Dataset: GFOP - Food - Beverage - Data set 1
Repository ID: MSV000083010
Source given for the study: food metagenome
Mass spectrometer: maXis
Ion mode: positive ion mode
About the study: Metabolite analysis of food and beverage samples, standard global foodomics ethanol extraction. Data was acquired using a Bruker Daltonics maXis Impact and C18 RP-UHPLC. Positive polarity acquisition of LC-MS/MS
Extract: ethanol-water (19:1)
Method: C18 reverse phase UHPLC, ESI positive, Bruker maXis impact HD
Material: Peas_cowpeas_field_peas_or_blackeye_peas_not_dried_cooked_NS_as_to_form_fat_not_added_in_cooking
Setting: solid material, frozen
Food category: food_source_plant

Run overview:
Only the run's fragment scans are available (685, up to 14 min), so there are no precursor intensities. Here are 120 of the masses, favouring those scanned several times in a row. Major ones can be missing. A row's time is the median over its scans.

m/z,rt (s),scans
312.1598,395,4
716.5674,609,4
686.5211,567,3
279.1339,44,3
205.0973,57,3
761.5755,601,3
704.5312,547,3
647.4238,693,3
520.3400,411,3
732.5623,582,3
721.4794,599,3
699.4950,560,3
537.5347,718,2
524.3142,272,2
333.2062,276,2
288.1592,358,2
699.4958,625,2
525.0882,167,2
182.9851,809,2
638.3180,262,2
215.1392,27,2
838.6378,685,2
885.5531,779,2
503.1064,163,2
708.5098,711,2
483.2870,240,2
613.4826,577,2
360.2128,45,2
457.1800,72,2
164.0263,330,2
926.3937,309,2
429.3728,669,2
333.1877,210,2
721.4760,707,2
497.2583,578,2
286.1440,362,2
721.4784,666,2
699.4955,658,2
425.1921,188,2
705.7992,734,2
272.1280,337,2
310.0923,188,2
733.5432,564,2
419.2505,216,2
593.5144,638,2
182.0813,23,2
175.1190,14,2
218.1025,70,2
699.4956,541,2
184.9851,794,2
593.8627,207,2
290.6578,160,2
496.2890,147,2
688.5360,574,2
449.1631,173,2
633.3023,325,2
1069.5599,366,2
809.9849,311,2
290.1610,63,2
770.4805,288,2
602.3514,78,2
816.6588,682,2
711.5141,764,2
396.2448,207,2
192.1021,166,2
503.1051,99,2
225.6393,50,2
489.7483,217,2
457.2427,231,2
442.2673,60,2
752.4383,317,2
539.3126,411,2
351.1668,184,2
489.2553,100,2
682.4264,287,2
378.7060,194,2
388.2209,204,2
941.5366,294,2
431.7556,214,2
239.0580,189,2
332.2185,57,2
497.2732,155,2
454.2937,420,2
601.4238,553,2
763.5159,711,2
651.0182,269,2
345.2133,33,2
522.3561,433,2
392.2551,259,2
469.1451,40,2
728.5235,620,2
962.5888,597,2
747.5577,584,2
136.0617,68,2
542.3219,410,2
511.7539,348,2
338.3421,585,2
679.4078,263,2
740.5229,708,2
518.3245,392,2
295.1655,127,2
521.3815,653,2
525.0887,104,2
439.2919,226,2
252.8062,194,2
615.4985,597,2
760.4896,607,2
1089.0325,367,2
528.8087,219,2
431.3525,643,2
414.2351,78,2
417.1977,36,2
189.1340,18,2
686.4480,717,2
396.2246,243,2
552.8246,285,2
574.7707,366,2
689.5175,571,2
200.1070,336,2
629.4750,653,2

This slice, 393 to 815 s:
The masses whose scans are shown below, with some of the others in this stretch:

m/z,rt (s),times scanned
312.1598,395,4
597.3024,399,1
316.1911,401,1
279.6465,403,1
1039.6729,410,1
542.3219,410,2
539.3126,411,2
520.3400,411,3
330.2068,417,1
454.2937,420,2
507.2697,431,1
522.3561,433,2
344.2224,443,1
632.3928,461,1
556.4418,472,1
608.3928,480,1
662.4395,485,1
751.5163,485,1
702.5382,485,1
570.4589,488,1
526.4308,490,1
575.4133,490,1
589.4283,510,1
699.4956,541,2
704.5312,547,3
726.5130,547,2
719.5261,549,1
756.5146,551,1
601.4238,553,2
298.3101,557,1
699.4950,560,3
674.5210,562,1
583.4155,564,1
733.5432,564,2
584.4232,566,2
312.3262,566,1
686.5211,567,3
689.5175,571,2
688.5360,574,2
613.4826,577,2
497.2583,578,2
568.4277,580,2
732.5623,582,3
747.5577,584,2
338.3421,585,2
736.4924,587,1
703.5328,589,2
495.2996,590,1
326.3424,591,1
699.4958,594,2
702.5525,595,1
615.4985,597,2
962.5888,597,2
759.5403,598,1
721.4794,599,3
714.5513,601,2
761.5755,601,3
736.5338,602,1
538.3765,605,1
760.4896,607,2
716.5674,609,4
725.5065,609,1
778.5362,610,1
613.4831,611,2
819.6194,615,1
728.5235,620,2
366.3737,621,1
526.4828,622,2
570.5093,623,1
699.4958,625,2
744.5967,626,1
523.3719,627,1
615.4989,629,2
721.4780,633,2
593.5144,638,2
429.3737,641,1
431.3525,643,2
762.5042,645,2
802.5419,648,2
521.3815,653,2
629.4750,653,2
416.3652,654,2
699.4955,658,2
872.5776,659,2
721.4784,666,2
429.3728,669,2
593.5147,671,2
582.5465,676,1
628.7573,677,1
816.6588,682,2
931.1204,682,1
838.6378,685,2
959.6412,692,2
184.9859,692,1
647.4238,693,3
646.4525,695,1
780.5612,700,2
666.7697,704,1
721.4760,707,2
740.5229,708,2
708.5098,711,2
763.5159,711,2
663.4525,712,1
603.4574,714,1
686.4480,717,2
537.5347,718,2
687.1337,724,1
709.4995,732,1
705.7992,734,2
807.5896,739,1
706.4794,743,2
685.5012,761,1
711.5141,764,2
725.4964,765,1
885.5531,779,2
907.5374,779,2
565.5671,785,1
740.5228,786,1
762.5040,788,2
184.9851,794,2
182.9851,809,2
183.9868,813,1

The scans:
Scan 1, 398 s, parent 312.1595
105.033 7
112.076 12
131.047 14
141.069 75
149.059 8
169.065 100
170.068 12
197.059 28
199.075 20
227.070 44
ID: Likely Piperettine, O=C(C=CC=CC=Cc1ccc2c(c1)OCO2)N1CCCCC1 (C19H21NO3, [M+H]+). Likely class: Benzodioxoles.
Possible structures for C19H21NO3 [M+H]+ (probability):
  0.71 Piperettine, O=C(C=CC=CC=Cc1ccc2c(c1)OCO2)N1CCCCC1
  0.29 none of these
Annotated peaks:
  227.070 C14H11O3+ (piece *C(=O)C=CC=CC=Cc1ccc2c(c1)OCO2)
  199.075 C13H11O2+ (piece *C=CC=CC=Cc1ccc2c(c1)OCO2)
  197.059 C13H9O2+
  169.065 C12H9O+
  149.059 C9H9O2+ (piece *C=Cc1ccc2c(c1)OCO2)
  141.069 C11H9+
  112.076 C6H10NO+ (piece *C(=O)N1CCCCC1)
  105.033 C7H5O+

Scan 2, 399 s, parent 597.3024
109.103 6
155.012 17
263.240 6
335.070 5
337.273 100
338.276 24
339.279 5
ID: Tentatively the lipid LPI 18:2 (C27H49O12P, [M+H]+).
Annotated peaks:
  337.273 C21H37O3+

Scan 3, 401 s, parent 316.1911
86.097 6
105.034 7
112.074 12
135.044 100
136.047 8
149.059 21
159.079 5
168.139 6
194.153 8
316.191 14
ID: Best ion formula, uncertain: C19H26NO3+. This spectrum alone may not be enough to confirm it.
Annotated peaks:
  316.191 C19H26NO3+ (precursor)
  194.153 C12H20NO+
  168.139 C10H18NO+
  149.059 C9H9O2+
  135.044 C8H7O2+
  105.034 C7H5O+
  86.097 C5H12N+

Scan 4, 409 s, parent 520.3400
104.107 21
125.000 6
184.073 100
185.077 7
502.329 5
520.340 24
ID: Fragments are those of a lysophosphatidylcholine. Mass fits LPC 18:2, C26H50NO7P, as [M+H]+. The chain is known only by its carbons and double bonds.
Annotated peaks:
  520.340 C26H51NO7P+ (precursor)
  502.329 C26H49NO6P+
  184.073 C5H15NO4P+
  125.000 C2H6O4P+
  104.107 C5H14NO+

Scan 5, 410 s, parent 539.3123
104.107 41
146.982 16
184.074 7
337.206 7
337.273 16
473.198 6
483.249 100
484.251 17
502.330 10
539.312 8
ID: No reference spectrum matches. No formula scored well. Precursor loses C4H8 to 483.249. By mass alone: 104.107 C5H14NO+.

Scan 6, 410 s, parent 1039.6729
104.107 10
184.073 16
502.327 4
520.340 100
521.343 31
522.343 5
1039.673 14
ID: Elutes with scan 4, and the two masses fit one molecule, C26H50NO7P, as [M+H]+ there and [2M+H]+ here. The ion is then C52H101N2O14P2+.

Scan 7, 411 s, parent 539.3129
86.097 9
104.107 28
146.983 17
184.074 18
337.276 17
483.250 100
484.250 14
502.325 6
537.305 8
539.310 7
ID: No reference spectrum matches. No formula scored well. Precursor loses C4H8 to 483.250. By mass alone: 104.107 C5H14NO+, 86.097 C5H12N+.

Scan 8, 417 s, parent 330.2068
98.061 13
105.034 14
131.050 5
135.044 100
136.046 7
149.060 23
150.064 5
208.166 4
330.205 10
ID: Tentatively Piperamide-C9:1, O=C(CCCCCCC=Cc1ccc2c(c1)OCO2)N1CCCC1 (C20H27NO3, [M+H]+). Likely class: Benzodioxoles.
Possible structures for C20H27NO3 [M+H]+ (probability):
  0.63 Piperamide-C9:1, O=C(CCCCCCC=Cc1ccc2c(c1)OCO2)N1CCCC1
  0.37 none of these
Annotated peaks:
  330.205 C20H28NO3+ (precursor)
  149.060 C9H9O2+
  135.044 C8H7O2+
  105.034 C7H5O+
  98.061 C5H8NO+

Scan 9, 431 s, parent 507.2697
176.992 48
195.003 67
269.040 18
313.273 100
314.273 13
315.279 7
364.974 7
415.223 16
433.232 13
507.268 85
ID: Lipid LPG 16:0 (C22H45O9P, [M+Na]+); chains and positions are not fixed.
Annotated peaks:
  507.268 C22H45NaO9P+ (precursor)
  433.232 C19H39NaO7P+
  313.273 C19H37O3+
  269.040 C6H15NaO8P+
  195.003 C3H9NaO6P+
  176.992 C3H7NaO5P+

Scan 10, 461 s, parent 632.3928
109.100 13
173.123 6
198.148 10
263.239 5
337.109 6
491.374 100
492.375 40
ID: Best ion formula, uncertain: C32H59NO9P+.
Annotated peaks:
  491.374 C30H51O5+
  198.148 C11H20NO2+

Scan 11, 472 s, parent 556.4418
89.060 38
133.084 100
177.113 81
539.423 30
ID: Ion formula C28H62NO9+; adduct and structure open.

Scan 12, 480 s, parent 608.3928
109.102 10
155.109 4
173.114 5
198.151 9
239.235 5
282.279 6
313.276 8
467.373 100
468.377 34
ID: Ion formula C30H59NO9P+; adduct and structure open. Likely class: Glycerophospholipids.
Annotated peaks:
  467.373 C28H51O5+
  282.279 C18H36NO+
  109.102 C8H13+

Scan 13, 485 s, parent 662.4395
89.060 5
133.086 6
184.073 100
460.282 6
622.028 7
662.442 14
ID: Best ion formula, uncertain: C34H65NO9P+. Likely class: Glycerophospholipids.
Annotated peaks:
  662.442 C34H65NO9P+ (precursor)
  460.282 C23H43NO6P+
  184.073 C5H15NO4P+

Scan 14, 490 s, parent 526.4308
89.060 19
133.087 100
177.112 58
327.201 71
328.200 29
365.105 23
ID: Ion C27H60NO8+, likely [M+NH4]+ of C27H56O8; structure open.

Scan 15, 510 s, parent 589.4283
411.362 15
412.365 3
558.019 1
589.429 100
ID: Best ion formula, uncertain: C30H62NaO9+. This ion alone may not settle the call.

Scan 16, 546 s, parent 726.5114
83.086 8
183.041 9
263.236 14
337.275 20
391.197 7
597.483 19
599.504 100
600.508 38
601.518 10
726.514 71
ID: Ion formula C38H73NNaO10+; adduct and structure open. This ion alone may not settle the call.
Annotated peaks:
  726.514 C38H73NNaO10+ (precursor)
  601.518 C37H70NaO4+
  391.197 C18H31O9+
  337.275 C21H37O3+
  263.236 C16H32NaO+
  83.086 C6H11+

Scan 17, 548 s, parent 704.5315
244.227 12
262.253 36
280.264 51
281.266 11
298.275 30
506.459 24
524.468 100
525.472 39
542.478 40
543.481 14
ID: Tentatively the lipid HexCer 32:1;O4 (C38H73NO10, [M+H]+).
Annotated peaks:
  542.478 C32H64NO5+
  524.468 C32H62NO4+
  298.275 C18H36NO2+
  280.264 C18H34NO+
  262.253 C18H32N+
  244.227 C14H30NO2+

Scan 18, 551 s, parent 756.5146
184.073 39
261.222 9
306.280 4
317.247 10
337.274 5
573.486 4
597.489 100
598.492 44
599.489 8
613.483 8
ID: Tentatively the lipid PE 36:4;O (C41H74NO9P, [M+H]+).
Annotated peaks:
  597.489 C39H65O4+
  573.486 C37H65O4+
  337.274 C21H37O3+
  317.247 C21H33O2+
  306.280 C20H36NO+
  261.222 C18H29O+
  184.073 C5H15NO4P+

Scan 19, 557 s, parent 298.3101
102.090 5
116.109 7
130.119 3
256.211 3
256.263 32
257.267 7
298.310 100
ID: Ion C19H40NO+, likely [M+H]+ of C19H39NO; structure open. This scan alone may not settle the call.
Annotated peaks:
  298.310 C19H40NO+ (precursor)
  256.263 C16H34NO+

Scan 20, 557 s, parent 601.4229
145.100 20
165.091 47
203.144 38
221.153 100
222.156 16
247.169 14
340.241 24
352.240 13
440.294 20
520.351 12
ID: Best ion formula, uncertain: C40H57O4+.
Annotated peaks:
  440.294 C28H40O4+•
  352.240 C24H32O2+•
  340.241 C23H32O2+•
  247.169 C16H23O2+
  221.153 C14H21O2+
  203.144 C14H19O+
  165.091 C10H13O2+

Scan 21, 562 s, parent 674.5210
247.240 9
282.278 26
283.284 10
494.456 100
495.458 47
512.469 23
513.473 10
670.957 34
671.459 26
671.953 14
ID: Ion C37H72NO9+, likely [M+H]+ of C37H71NO9; structure open.

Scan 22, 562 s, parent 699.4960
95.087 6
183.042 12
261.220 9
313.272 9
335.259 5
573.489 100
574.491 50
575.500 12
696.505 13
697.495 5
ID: Best ion formula, uncertain: C39H72O8P+. This ion alone may not settle the call.
Annotated peaks:
  573.489 C37H65O4+
  335.259 C21H35O3+
  183.042 C5H12O5P+

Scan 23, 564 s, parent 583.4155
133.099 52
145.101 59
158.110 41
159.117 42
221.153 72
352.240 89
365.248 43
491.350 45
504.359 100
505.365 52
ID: Ion C40H55O3+, likely [M+H]+ of C40H54O3; structure open.
Possible structures for C40H54O3 [M+H]+ (probability):
  0.14 Cyclodiadinoxanthin, CC(C#CC1=C(C)CC(O)CC1(C)C)=CC=CC(C)=CC=CC=C(C)C=CC=C(C)C=CC12OC(CC1(C)C)CC2(C)O
  0.10 7,8-Didehydrodeepoxysalmoxanthin/ Gobiusxanthin, CC(C#CC1=C(C)CC(O)CC1(C)C)=CC=CC(C)=CC=CC=C(C)C=CC=C(C)C=CC1(O)C(C)=CC(O)CC1(C)C
  0.06 fritschiellaxanthin, CC(C=CC=C(C)C=CC1=C(C)C(=O)C(O)CC1(C)C)=CC=CC=C(C)C=CC=C(C)C=CC1C(C)=CC(O)CC1(C)C
  0.70 none of these
Annotated peaks:
  504.359 C34H48O3+•
  491.350 C33H47O3+
  365.248 C25H33O2+
  352.240 C24H32O2+•
  221.153 C14H21O2+
  159.117 C12H15+
  158.110 C12H14+•
  145.101 C11H13+

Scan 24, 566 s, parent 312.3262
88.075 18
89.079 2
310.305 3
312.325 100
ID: Ion formula C20H42NO+; adduct and structure open.
Annotated peaks:
  312.325 C20H42NO+ (precursor)
  88.075 C4H10NO+

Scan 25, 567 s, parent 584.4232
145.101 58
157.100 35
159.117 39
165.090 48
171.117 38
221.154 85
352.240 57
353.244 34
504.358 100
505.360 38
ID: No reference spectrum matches. No formula scored well. By mass alone: 171.117 C13H15+, 159.117 C12H15+, 145.101 C11H13+.

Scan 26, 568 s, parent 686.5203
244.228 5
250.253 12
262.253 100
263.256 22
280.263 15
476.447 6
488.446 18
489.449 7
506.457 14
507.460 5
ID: Tentatively the lipid HexCer 32:2;O3 (C38H71NO9, [M+H]+).
Annotated peaks:
  506.457 C32H60NO3+
  488.446 C32H58NO2+
  476.447 C31H58NO2+
  280.263 C18H34NO+
  262.253 C18H32N+
  250.253 C17H32N+
  244.228 C14H30NO2+

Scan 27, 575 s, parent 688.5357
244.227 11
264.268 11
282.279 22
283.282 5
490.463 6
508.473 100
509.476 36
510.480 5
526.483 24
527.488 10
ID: Tentatively the lipid HexCer 32:1;O3 (C38H73NO9, [M+H]+).
Annotated peaks:
  526.483 C32H64NO4+
  508.473 C32H62NO3+
  490.463 C32H60NO2+
  282.279 C18H36NO+
  264.268 C18H34N+
  244.227 C14H30NO2+

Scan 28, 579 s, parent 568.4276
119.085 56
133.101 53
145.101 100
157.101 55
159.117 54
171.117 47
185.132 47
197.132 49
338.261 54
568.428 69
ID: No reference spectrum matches. Candidate ion formulas, none certain: C36H59NO2P+, score 0.13. By mass alone: 171.117 C13H15+, 159.117 C12H15+, 157.101 C12H13+, 145.101 C11H13+, 133.101 C10H13+, 119.085 C9H11+.

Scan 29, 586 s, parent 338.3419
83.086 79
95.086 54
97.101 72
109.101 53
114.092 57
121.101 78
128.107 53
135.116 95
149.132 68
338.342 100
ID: Ion C22H44NO+, likely [M+H]+ of C22H43NO; structure open.
Annotated peaks:
  338.342 C22H44NO+ (precursor)
  149.132 C11H17+
  135.116 C10H15+
  128.107 C7H14NO+
  121.101 C9H13+
  114.092 C6H12NO+
  109.101 C8H13+
  97.101 C7H13+
  95.086 C7H11+
  83.086 C6H11+

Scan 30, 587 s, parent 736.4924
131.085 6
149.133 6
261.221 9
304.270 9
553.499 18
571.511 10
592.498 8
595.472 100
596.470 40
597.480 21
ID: Ion formula C41H71NO8P+; adduct and structure open. Likely class: Glycerophospholipids.
Annotated peaks:
  595.472 C39H63O4+
  553.499 C38H65O2+
  261.221 C18H29O+
  149.133 C11H17+
  131.085 C10H11+

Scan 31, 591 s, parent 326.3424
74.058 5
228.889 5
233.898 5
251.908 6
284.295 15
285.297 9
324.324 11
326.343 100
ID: Ion formula C21H44NO+; adduct and structure open. This scan alone may not settle the call.

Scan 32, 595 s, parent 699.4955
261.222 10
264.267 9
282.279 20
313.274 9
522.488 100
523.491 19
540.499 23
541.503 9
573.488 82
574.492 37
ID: Ion C39H72O8P+, likely [M+H]+ of C39H71O8P; structure open.

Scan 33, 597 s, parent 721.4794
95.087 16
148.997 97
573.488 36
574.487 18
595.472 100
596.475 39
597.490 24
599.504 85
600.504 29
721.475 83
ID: Best ion formula, uncertain: C39H71NaO8P+.

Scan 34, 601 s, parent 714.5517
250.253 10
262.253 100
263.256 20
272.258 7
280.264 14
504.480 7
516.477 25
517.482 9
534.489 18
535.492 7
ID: Tentatively the lipid HexCer 34:2;O3 (C40H75NO9, [M+H]+).
Annotated peaks:
  534.489 C34H64NO3+
  516.477 C34H62NO2+
  280.264 C18H34NO+
  272.258 C16H34NO2+
  262.253 C18H32N+
  250.253 C17H32N+

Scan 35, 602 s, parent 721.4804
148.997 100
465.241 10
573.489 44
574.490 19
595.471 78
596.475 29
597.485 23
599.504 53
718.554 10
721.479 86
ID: Ion C39H71NaO8P+, likely [M+Na]+ of C39H71O8P; structure open. Likely class: Glycerophospholipids.
Annotated peaks:
  721.479 C39H71NaO8P+ (precursor)
  597.485 C37H66NaO4+
  573.489 C37H65O4+
  148.997 C2H7NaO4P+

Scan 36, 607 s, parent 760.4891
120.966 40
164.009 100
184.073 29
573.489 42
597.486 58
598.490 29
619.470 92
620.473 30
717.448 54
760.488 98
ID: Ion formula C41H72NNaO8P+; adduct and structure open. Likely class: Glycerophospholipids.
Annotated peaks:
  760.488 C41H72NNaO8P+ (precursor)
  717.448 C39H67NaO8P+
  619.470 C39H64NaO4+
  573.489 C37H65O4+
  164.009 C2H8NNaO4P+

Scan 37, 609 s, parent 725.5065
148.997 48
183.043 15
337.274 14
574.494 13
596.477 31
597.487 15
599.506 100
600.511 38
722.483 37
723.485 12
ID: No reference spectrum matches. No formula scored well.

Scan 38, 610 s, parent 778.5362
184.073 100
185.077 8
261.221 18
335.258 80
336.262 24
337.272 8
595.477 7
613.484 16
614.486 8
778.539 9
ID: [M+H]+ of PC 36:6, C44H76NO8P (rule-based lipid annotation).
Annotated peaks:
  778.539 C44H77NO8P+ (precursor)
  613.484 C39H65O5+
  335.258 C21H35O3+
  261.221 C18H29O+
  184.073 C5H15NO4P+

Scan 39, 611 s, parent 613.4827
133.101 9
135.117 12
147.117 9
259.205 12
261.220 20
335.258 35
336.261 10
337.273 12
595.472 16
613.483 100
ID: Ion formula C39H65O5+; adduct and structure open. Likely class: Glycerolipids.
Annotated peaks:
  613.483 C39H65O5+ (precursor)
  595.472 C39H63O4+
  337.273 C21H37O3+
  335.258 C21H35O3+
  261.220 C18H29O+
  259.205 C18H27O+
  147.117 C11H15+
  135.117 C10H15+
  133.101 C10H13+

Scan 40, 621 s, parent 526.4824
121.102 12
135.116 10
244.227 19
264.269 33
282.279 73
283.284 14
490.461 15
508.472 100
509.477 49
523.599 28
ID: Ion formula C32H64NO4+; adduct and structure open.
Annotated peaks:
  508.472 C32H62NO3+
  490.461 C32H60NO2+
  282.279 C18H36NO+
  264.269 C18H34N+
  244.227 C14H30NO2+
  135.116 C10H15+
  121.102 C9H13+

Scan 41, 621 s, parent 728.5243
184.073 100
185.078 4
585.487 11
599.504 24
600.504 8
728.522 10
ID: Level 3: PC 32:3 | C40H74NO8P | [M+H]+.
Annotated peaks:
  728.522 C40H75NO8P+ (precursor)
  599.504 C39H67O4+
  585.487 C38H65O4+
  184.073 C5H15NO4P+

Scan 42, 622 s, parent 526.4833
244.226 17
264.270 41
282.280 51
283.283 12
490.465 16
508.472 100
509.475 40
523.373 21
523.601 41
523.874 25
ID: Ion formula C32H64NO4+; adduct and structure open. This scan alone may not settle the call.

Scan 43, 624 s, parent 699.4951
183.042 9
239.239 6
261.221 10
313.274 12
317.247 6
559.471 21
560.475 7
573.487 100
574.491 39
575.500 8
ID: Tentatively CCC=CCC=CCC=CCCCCCCCC(=O)OC(COC(=O)CCCCCCCCCCCCCCC)COP(=O)(O)OCC or a related isomer (C39H71O8P, [M+H]+). Likely class: Glycerophospholipids.
Annotated peaks:
  573.487 C37H65O4+
  559.471 C36H63O4+
  317.247 C21H33O2+
  313.274 C19H37O3+
  261.221 C18H29O+
  183.042 C5H12O5P+

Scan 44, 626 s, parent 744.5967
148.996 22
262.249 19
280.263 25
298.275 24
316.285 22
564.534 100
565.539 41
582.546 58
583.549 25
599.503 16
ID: Likely the lipid HexCer 36:0;O4 (C42H83NO10, [M+H-H2O]+).
Annotated peaks:
  599.503 C39H67O4+
  582.546 C36H72NO4+
  564.534 C36H70NO3+
  316.285 C18H38NO3+
  298.275 C18H36NO2+
  280.263 C18H34NO+

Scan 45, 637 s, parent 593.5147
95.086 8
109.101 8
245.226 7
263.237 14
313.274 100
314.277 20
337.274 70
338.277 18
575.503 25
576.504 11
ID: Best ion formula, uncertain: C37H69O5+.
Annotated peaks:
  575.503 C37H67O4+
  337.274 C21H37O3+
  313.274 C19H37O3+
  263.237 C18H31O+
  245.226 C18H29+
  109.101 C8H13+
  95.086 C7H11+

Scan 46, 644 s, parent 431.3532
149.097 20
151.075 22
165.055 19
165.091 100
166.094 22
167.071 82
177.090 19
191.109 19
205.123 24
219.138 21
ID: Best ion formula, uncertain: C28H47O3+. This scan alone may not settle the call.
Possible structures for C28H46O3 [M+H]+ (probability):
  0.07 CC1=C(C)C2=C(CCC(C)(CCCC(C)CCCC(C)CCCC(C)C)O2)C(=O)C1=O
  0.04 CC(=CCC1=C(O)C(C)=C(C)C(=O)C1=O)CCCC(C)CCCC(C)CCCC(C)C
  0.03 Cc1c(O)cc2c(c1C)OC(C)(CCCC(C)CCCC(C)CCCC(C)C)CC2=O
  0.86 none of these
Annotated peaks:
  219.138 C14H19O2+
  205.123 C13H17O2+
  167.071 C9H11O3+
  165.091 C10H13O2+
  165.055 C9H9O3+
  151.075 C9H11O2+

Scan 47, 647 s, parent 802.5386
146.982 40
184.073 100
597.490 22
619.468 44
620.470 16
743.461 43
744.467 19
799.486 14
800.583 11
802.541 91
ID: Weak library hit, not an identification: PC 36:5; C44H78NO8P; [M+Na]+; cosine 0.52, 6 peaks. No formula scored well.

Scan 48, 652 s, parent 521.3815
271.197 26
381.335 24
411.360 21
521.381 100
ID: Ion formula C29H54NaO6+; adduct and structure open. Likely class: Glycerolipids. This scan alone may not settle the call.
Annotated peaks:
  521.381 C29H54NaO6+ (precursor)
  411.360 C27H48NaO+
  381.335 C22H46NaO3+

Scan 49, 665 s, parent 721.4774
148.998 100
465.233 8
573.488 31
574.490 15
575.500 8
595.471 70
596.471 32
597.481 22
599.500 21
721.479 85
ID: Ion C39H71NaO8P+, likely [M+Na]+ of C39H71O8P; structure open. Likely class: Glycerophospholipids.
Annotated peaks:
  721.479 C39H71NaO8P+ (precursor)
  599.500 C37H68NaO4+
  575.500 C35H68NaO4+
  573.488 C37H65O4+
  148.998 C2H7NaO4P+

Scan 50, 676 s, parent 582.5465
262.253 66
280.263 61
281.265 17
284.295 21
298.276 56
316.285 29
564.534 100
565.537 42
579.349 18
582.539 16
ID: Ion C36H72NO4+, likely [M+H]+ of C36H71NO4; structure open. Likely class: Sphingolipids.
Annotated peaks:
  582.539 C36H72NO4+ (precursor)
  564.534 C36H70NO3+
  316.285 C18H38NO3+
  284.295 C18H38NO+
  280.263 C18H34NO+
  262.253 C18H32N+

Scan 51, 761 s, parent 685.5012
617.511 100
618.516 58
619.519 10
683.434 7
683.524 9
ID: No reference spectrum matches. Candidate ion formulas, none certain: C46H69O2S+, score 0.11.

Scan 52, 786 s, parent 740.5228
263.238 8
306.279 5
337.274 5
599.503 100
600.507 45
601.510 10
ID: PE 36:4, C41H74NO8P, [M+H]+; phosphatidylethanolamine by its class-specific fragments.
Annotated peaks:
  599.503 C39H67O4+
  337.274 C21H37O3+
  306.279 C20H36NO+
  263.238 C18H31O+

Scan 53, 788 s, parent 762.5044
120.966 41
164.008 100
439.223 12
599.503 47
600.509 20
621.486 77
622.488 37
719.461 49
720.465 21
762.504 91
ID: Comes out with scan 52, and the two masses fit one molecule, C41H74NO8P, as [M+H]+ there and [M+Na]+ here. The ion is then C41H74NNaO8P+.
Annotated peaks:
  762.504 C41H74NNaO8P+ (precursor)
  719.461 C39H69NaO8P+
  164.008 C2H8NNaO4P+

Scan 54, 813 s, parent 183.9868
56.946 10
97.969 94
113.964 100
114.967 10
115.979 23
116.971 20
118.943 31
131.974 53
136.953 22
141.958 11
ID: Likely inorganic or metal-containing ion.

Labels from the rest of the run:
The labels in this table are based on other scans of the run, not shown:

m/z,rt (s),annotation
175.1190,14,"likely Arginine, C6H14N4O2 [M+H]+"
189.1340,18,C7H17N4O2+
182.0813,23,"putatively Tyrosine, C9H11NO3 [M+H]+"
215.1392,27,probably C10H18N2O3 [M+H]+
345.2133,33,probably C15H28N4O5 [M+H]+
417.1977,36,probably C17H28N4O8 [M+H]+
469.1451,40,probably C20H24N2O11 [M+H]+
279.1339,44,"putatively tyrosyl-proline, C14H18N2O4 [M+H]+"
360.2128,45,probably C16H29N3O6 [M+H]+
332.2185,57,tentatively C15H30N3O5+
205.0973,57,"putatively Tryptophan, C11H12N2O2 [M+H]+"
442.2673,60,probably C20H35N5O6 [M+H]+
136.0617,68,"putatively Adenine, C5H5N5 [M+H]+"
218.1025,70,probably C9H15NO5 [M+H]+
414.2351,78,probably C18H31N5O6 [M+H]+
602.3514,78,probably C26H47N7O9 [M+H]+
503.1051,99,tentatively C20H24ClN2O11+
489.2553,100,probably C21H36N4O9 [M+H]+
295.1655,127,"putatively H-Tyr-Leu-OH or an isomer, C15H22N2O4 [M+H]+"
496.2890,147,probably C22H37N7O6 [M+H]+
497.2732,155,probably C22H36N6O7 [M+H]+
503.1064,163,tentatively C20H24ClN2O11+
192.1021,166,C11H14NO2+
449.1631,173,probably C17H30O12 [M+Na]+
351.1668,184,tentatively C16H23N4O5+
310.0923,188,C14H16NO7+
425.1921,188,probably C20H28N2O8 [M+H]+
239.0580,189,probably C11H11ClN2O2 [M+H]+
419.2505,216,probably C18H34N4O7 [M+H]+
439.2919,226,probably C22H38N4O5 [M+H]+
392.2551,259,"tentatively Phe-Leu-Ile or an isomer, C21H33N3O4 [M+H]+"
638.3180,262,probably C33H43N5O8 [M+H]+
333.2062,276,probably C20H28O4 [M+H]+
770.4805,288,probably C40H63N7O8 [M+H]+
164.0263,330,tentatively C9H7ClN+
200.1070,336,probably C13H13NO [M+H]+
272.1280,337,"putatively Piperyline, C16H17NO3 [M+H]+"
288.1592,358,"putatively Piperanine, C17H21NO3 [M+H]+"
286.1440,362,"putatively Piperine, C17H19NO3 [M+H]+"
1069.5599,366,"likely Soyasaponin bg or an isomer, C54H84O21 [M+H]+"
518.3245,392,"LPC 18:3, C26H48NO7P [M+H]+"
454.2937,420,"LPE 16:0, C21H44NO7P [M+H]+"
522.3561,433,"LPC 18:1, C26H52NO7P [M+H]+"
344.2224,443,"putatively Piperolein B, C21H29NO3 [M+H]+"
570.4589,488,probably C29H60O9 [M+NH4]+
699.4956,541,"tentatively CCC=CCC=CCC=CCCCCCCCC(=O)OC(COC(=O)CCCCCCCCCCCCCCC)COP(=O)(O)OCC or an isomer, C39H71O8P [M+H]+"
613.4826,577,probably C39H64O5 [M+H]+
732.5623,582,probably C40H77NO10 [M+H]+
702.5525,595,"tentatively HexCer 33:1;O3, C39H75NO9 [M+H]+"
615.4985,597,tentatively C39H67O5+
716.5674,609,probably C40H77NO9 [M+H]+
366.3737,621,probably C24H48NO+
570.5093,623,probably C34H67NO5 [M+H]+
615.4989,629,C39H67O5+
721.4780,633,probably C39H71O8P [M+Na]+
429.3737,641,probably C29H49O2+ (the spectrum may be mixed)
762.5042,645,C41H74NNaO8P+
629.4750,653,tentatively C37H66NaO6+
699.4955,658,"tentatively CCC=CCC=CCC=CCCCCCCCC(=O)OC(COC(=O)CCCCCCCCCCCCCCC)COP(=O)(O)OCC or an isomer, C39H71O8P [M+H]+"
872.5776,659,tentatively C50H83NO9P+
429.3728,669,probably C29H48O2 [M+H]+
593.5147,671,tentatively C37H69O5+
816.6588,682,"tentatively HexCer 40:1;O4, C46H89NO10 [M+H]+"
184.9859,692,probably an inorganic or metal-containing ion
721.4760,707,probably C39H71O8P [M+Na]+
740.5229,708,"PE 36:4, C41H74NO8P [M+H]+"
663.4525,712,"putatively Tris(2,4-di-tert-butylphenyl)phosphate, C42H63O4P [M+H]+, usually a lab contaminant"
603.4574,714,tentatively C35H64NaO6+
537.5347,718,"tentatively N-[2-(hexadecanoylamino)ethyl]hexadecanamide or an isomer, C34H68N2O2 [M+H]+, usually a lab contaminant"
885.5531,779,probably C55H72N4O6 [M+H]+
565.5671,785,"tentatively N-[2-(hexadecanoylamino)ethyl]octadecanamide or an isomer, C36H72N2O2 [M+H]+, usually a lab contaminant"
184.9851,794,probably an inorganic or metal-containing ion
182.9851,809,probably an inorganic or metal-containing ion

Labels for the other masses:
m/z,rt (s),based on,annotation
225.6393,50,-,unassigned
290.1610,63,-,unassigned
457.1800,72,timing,probably [2M+Na]+ of the molecule that gives 218.1025 (C9H15NO5)
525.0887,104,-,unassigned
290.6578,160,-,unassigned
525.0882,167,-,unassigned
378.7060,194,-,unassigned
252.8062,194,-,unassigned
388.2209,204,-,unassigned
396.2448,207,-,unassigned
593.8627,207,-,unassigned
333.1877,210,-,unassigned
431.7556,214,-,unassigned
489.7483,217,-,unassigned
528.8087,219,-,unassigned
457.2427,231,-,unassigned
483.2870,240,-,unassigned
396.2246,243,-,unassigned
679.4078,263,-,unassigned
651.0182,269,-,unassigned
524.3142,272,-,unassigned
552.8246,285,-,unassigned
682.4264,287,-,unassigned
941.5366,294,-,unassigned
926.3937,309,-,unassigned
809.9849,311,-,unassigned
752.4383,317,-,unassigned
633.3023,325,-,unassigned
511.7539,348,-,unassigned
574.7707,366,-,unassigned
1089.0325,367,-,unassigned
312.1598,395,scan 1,"likely Piperettine, C19H21NO3 [M+H]+"
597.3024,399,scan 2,"tentatively LPI 18:2, C27H49O12P [M+H]+"
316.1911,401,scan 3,tentatively C19H26NO3+
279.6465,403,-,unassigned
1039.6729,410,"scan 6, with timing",probably [2M+H]+ of the molecule that gives 520.3400 (LPC 18:2)
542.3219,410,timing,probably [M+Na]+ of the molecule that gives 520.3400 (LPC 18:2)
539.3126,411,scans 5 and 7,unassigned
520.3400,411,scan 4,"LPC 18:2, C26H50NO7P [M+H]+"
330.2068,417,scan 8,"tentatively Piperamide-C9:1, C20H27NO3 [M+H]+"
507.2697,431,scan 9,"LPG 16:0, C22H45O9P [M+Na]+"
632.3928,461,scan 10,tentatively C32H59NO9P+
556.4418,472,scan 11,probably C28H62NO9+
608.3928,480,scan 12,C30H59NO9P+
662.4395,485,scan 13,tentatively C34H65NO9P+
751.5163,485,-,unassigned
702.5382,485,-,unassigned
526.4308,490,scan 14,probably C27H56O8 [M+NH4]+
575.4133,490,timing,probably [M+Na]+ of the molecule that gives 570.4589 (C29H60O9)
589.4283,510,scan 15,tentatively C30H62NaO9+
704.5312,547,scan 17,"tentatively HexCer 32:1;O4, C38H73NO10 [M+H]+"
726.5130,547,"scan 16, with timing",probably [M+Na]+ of the molecule that gives 704.5312 (tentatively HexCer 32:1;O4)
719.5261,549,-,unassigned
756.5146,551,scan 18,"tentatively PE 36:4;O, C41H74NO9P [M+H]+"
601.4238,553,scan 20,tentatively C40H57O4+
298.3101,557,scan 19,probably C19H39NO [M+H]+
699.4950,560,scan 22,tentatively C39H72O8P+
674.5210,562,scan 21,probably C37H71NO9 [M+H]+
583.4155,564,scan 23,probably C40H54O3 [M+H]+
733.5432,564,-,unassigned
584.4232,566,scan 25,unassigned
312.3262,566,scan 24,C20H42NO+
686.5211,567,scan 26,"tentatively HexCer 32:2;O3, C38H71NO9 [M+H]+"
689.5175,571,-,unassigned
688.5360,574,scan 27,"tentatively HexCer 32:1;O3, C38H73NO9 [M+H]+"
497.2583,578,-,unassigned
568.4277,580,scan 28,unassigned
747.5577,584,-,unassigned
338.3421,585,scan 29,probably C22H43NO [M+H]+
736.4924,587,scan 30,C41H71NO8P+
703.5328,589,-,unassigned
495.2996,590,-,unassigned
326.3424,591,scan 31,probably C21H44NO+
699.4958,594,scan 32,probably C39H71O8P [M+H]+
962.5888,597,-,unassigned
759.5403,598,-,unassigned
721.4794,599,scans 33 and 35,probably C39H71O8P [M+Na]+
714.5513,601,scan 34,"tentatively HexCer 34:2;O3, C40H75NO9 [M+H]+"
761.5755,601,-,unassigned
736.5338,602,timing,probably [M+Na]+ of the molecule that gives 714.5513 (tentatively HexCer 34:2;O3)
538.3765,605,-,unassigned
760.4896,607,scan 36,C41H72NNaO8P+
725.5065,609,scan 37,unassigned
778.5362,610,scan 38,"PC 36:6, C44H76NO8P [M+H]+"
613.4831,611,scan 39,C39H65O5+
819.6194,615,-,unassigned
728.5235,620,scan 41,"PC 32:3, C40H74NO8P [M+H]+"
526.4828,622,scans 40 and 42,C32H64NO4+
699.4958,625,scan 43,"tentatively CCC=CCC=CCC=CCCCCCCCC(=O)OC(COC(=O)CCCCCCCCCCCCCCC)COP(=O)(O)OCC or an isomer, C39H71O8P [M+H]+"
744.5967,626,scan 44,"likely HexCer 36:0;O4, C42H83NO10 [M+H-H2O]+"
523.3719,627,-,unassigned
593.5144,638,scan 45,tentatively C37H69O5+
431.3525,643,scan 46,tentatively C28H47O3+
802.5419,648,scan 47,unassigned
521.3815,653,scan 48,probably C29H54NaO6+
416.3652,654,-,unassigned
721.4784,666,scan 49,probably C39H71O8P [M+Na]+
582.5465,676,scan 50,probably C36H71NO4 [M+H]+
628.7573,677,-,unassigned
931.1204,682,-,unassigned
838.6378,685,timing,probably [M+Na]+ of the molecule that gives 816.6588 (tentatively HexCer 40:1;O4)
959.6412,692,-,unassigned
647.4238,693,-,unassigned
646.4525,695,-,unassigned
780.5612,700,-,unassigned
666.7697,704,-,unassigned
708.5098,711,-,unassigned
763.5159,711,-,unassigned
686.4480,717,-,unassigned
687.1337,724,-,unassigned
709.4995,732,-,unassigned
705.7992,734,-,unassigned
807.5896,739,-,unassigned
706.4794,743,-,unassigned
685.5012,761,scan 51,unassigned
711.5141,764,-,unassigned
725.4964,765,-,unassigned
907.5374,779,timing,probably [M+Na]+ of the molecule that gives 885.5531 (C55H72N4O6)
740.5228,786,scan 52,"PE 36:4, C41H74NO8P [M+H]+"
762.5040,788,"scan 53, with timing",probably [M+Na]+ of the molecule that gives 740.5228 (PE 36:4)
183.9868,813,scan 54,probably an inorganic or metal-containing ion

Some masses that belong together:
- At 70 s, 2 masses probably come from one molecule, C9H15NO5: 218.1025 [M+H]+ and 457.1800 [2M+Na]+.
- At 411 s, 3 masses probably come from one molecule, LPC 18:2 (C26H50NO7P): 520.3400 [M+H]+, 542.3219 [M+Na]+ and 1039.6729 [2M+H]+.
- At 488 s, 2 masses probably come from one molecule, C29H60O9: 570.4589 [M+NH4]+ and 575.4133 [M+Na]+.
- At 547 s, 2 masses probably come from one molecule, tentatively HexCer 32:1;O4 (C38H73NO10): 704.5312 [M+H]+ and 726.5130 [M+Na]+.
- At 601 s, 2 masses probably come from one molecule, tentatively HexCer 34:2;O3 (C40H75NO9): 714.5513 [M+H]+ and 736.5338 [M+Na]+.
- At 682 s, 2 masses probably come from one molecule, tentatively HexCer 40:1;O4 (C46H89NO10): 816.6588 [M+H]+ and 838.6378 [M+Na]+.
- At 779 s, 2 masses probably come from one molecule, C55H72N4O6: 885.5531 [M+H]+ and 907.5374 [M+Na]+.
- At 786 s, 2 masses probably come from one molecule, PE 36:4 (C41H74NO8P): 740.5228 [M+H]+ and 762.5040 [M+Na]+.